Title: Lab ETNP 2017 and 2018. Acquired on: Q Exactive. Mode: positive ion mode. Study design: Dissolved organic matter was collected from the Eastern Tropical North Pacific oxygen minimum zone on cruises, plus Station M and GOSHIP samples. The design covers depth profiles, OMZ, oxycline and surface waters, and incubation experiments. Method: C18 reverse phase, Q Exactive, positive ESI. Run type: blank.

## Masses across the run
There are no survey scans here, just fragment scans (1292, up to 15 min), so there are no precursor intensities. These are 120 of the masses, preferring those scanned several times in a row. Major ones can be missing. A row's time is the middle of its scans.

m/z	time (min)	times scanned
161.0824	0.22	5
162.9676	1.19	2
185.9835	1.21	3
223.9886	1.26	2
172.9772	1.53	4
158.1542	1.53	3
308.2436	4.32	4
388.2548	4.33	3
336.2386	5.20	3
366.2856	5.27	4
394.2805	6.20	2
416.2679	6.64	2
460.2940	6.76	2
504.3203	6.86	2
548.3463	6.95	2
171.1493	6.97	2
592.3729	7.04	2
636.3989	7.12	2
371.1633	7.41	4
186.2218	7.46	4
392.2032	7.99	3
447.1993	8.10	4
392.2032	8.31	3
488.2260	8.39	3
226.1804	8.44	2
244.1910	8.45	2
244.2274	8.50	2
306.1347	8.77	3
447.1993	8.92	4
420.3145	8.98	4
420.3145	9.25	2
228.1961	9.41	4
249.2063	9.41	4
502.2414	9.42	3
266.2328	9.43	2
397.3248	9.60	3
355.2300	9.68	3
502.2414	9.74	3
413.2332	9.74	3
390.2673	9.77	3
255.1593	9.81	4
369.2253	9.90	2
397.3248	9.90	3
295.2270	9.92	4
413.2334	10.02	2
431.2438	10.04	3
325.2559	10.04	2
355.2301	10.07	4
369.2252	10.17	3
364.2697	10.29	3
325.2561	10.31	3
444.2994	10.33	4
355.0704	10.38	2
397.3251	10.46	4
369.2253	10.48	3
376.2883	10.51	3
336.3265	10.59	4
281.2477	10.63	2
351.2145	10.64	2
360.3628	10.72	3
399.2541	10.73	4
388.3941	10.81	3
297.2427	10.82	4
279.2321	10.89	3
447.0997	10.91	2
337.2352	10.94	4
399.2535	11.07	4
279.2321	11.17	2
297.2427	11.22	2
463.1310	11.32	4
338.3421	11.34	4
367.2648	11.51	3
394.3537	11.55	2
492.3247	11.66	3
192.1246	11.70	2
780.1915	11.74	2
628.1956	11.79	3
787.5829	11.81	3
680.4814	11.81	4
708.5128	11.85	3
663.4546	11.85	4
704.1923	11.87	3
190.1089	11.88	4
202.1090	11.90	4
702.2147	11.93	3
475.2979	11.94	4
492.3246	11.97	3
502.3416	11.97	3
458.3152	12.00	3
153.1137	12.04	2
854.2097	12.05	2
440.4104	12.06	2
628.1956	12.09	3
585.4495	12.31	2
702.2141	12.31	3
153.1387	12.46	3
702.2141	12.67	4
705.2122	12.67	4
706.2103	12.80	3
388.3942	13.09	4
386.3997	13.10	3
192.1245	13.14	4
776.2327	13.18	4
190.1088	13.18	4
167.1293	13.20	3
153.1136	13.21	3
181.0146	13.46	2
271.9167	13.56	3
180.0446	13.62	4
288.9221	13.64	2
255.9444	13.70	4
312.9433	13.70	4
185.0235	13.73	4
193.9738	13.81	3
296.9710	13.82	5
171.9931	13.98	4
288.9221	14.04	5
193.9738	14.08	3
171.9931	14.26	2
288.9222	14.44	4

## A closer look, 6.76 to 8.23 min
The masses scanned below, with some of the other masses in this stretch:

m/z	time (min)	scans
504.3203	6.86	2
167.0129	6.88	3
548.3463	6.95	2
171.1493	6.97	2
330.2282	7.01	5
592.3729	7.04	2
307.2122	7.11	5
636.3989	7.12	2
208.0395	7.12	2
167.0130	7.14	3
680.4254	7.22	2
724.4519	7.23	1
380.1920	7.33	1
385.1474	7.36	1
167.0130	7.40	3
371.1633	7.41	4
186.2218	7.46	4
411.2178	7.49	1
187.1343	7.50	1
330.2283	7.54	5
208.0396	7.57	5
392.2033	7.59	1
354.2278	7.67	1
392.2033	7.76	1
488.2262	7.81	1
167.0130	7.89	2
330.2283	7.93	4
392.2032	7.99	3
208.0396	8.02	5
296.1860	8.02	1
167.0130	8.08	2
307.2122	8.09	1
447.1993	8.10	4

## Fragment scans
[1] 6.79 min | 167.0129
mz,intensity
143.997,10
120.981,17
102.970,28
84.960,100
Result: Reads as inorganic or metal-containing ion.

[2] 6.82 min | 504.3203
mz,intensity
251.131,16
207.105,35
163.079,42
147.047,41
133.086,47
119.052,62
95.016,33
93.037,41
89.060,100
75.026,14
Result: Small ions: 133.086 C6H13O3+, 89.060 C4H9O2+.

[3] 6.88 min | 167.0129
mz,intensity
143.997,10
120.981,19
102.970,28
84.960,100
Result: Reads as inorganic or metal-containing ion.

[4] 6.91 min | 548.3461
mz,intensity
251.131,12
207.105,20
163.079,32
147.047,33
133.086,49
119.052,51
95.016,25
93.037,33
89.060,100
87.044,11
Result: Small ions: 133.086 C6H13O3+, 89.060 C4H9O2+, 87.044 C4H7O2+.

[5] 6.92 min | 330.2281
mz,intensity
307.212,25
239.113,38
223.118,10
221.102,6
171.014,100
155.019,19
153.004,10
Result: Ion formula probably C17H32NO5+. Another ion of the same compound would help confirm this. Some main peaks are unassigned, so the spectrum may be mixed.

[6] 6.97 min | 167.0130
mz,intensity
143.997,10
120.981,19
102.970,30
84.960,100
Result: Reads as inorganic or metal-containing ion.

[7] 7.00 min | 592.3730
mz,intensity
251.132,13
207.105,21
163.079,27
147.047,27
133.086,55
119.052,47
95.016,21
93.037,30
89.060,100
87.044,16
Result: Small ions: 133.086 C6H13O3+, 89.060 C4H9O2+, 87.044 C4H7O2+.

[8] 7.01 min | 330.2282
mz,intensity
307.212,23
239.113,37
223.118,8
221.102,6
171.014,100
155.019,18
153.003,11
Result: Ion formula probably C17H32NO5+. Another ion of the same compound would help confirm this. Some main peaks are unassigned, so the spectrum may be mixed.

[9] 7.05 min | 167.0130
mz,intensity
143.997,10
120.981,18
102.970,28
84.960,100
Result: Reads as inorganic or metal-containing ion.

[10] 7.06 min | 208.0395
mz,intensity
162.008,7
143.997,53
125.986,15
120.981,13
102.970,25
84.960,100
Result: Probably not a sample metabolite as such: calcium adduct ion, CaC7H10N3O2+.

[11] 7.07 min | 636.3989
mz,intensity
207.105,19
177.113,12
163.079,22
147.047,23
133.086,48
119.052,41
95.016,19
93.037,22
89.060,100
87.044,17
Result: Small ions: 133.086 C6H13O3+, 89.060 C4H9O2+, 87.044 C4H7O2+.

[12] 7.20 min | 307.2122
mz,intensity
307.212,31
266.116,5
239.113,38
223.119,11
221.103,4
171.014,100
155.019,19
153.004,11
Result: Ion formula probably C15H31O6+. Another ion of the same compound would help confirm this. Some main peaks are unassigned, so the spectrum may be mixed.

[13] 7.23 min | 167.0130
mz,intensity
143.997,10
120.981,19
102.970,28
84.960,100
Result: Reads as inorganic or metal-containing ion.

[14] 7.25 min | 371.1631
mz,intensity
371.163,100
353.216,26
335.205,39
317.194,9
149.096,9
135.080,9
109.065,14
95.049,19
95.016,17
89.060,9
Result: Small ions: 109.065 C7H9O+, 95.049 C6H7O+, 89.060 C4H9O2+.

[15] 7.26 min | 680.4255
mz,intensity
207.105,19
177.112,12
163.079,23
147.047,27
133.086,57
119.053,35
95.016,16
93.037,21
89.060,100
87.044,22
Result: Small ions: 133.086 C6H13O3+, 89.060 C4H9O2+, 87.044 C4H7O2+.

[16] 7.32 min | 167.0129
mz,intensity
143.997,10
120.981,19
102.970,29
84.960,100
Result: Reads as inorganic or metal-containing ion.

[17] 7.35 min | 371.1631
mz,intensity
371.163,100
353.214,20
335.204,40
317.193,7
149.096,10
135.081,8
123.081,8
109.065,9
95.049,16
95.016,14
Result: Small ions: 135.081 C9H11O+, 123.081 C8H11O+, 95.049 C6H7O+.

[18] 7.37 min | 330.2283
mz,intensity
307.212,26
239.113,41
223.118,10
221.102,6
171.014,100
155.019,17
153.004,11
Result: Ion formula C17H32NO5+; adduct and structure open. A better scan would help confirm this. Some main peaks are unassigned, so the spectrum may be mixed.

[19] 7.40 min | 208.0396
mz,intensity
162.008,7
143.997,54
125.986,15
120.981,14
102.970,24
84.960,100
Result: Probably not a sample metabolite as such: calcium adduct ion, CaC7H10N3O2+.

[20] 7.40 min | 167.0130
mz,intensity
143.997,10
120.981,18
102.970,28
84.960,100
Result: Reads as inorganic or metal-containing ion.

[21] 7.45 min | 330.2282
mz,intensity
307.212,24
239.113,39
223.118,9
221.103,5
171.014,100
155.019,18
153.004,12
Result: Ion formula C17H32NO5+; adduct and structure open. A better scan would help confirm this. Some main peaks are unassigned, so the spectrum may be mixed.

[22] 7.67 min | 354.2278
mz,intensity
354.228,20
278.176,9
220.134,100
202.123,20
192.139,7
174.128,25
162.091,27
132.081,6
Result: Ion formula probably C19H32NO5+.
Annotated peaks:
  132.081 C9H10N+
  162.091 C10H12NO+
  174.128 C12H16N+
  192.139 C12H18NO+
  220.134 C13H18NO2+
  278.176 C16H24NO3+ loss of C3H8O2
  354.228 precursor

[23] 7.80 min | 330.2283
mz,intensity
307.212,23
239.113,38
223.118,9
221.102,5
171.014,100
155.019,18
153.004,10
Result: Ion formula C17H32NO5+; adduct and structure open. A better scan would help confirm this. Some main peaks are unassigned, so the spectrum may be mixed.

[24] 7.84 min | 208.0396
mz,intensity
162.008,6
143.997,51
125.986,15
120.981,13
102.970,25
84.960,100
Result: Probably not a sample metabolite as such: calcium adduct ion, CaC7H10N3O2+.

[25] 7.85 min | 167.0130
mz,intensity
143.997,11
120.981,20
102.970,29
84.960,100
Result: Reads as inorganic or metal-containing ion.

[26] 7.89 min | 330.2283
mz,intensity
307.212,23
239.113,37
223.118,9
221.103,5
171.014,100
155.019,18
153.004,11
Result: Ion formula C17H32NO5+; adduct and structure open. A better scan would help confirm this. Some main peaks are unassigned, so the spectrum may be mixed.

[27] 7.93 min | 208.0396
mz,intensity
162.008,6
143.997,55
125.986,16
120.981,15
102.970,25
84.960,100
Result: Probably not a sample metabolite as such: calcium adduct ion, CaC7H10N3O2+.

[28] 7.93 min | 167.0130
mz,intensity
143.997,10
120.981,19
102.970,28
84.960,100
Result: Reads as inorganic or metal-containing ion.

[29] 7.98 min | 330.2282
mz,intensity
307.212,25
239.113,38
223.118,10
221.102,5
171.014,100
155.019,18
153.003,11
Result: Ion formula C17H32NO5+; adduct and structure open. A better scan would help confirm this. Some main peaks are unassigned, so the spectrum may be mixed.

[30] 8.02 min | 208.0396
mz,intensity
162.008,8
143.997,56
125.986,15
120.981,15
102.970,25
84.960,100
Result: Probably not a sample metabolite as such: calcium adduct ion, CaC7H10N3O2+.

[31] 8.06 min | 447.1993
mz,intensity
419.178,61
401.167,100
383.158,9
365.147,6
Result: Ion formula probably C24H31O8+. A better scan would help confirm this. Some main peaks are unassigned, so the spectrum may be mixed.

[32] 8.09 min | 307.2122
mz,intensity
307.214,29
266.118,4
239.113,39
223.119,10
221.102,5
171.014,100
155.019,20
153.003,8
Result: Ion formula C15H31O6+; adduct and structure open. A better scan would help confirm this. Some main peaks are unassigned, so the spectrum may be mixed.

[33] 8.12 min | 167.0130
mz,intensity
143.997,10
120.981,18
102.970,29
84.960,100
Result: Reads as inorganic or metal-containing ion.

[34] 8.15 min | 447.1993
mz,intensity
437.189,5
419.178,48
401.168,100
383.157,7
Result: Ion formula probably C24H31O8+. A better scan would help confirm this. Some main peaks are unassigned, so the spectrum may be mixed.

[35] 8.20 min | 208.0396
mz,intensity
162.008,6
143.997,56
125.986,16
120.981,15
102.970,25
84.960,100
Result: Probably not a sample metabolite as such: calcium adduct ion, CaC7H10N3O2+.

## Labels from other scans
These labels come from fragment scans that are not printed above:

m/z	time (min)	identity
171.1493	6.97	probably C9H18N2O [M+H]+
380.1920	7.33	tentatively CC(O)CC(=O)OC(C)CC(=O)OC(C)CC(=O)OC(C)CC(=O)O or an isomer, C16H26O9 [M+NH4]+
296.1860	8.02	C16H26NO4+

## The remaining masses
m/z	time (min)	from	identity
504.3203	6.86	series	likely an ethoxylated polymer, one of a series with steps of C2H4O
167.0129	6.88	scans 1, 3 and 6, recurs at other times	probably an inorganic or metal-containing ion (perhaps background, or a peak's tail)
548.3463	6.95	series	likely an ethoxylated polymer, one of a series with steps of C2H4O
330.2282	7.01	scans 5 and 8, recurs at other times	tentatively C17H32NO5+ (the spectrum may be mixed) (perhaps background, or a peak's tail)
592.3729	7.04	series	likely an ethoxylated polymer, one of a series with steps of C2H4O
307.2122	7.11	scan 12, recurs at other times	tentatively C15H31O6+ (the spectrum may be mixed) (perhaps background, or a peak's tail)
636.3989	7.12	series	likely an ethoxylated polymer, one of a series with steps of C2H4O
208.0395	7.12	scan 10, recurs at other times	probably a calcium adduct ion (perhaps background, or a peak's tail)
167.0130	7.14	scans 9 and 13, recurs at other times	probably an inorganic or metal-containing ion (perhaps background, or a peak's tail)
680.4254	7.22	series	likely an ethoxylated polymer, one of a series with steps of C2H4O
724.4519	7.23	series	likely an ethoxylated polymer, one of a series with steps of C2H4O
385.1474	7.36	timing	probably [M+Na]+ of the molecule that gives 380.1920 (C16H26O9)
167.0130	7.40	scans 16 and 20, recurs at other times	probably an inorganic or metal-containing ion (perhaps background, or a peak's tail)
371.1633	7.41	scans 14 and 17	unassigned
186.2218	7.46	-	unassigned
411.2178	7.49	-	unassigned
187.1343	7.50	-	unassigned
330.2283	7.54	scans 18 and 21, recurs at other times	probably C17H32NO5+ (the spectrum may be mixed) (perhaps background, or a peak's tail)
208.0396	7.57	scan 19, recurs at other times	probably a calcium adduct ion (perhaps background, or a peak's tail)
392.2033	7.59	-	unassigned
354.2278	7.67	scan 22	tentatively C19H32NO5+
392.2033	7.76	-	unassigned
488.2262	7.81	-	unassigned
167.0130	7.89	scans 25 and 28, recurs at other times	probably an inorganic or metal-containing ion (perhaps background, or a peak's tail)
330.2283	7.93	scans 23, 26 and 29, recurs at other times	probably C17H32NO5+ (the spectrum may be mixed) (perhaps background, or a peak's tail)
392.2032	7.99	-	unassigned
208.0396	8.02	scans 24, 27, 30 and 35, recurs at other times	probably a calcium adduct ion (perhaps background, or a peak's tail)
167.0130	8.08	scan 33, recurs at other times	probably an inorganic or metal-containing ion (perhaps background, or a peak's tail)
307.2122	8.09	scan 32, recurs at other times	probably C15H31O6+ (the spectrum may be mixed) (perhaps background, or a peak's tail)
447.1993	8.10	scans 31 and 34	tentatively C24H31O8+ (the spectrum may be mixed)

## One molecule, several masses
- At 7.33 min, 2 masses probably come from one molecule, tentatively CC(O)CC(=O)OC(C)CC(=O)OC(C)CC(=O)OC(C)CC(=O)O or an isomer (C16H26O9): 380.1920 [M+NH4]+ and 385.1474 [M+Na]+.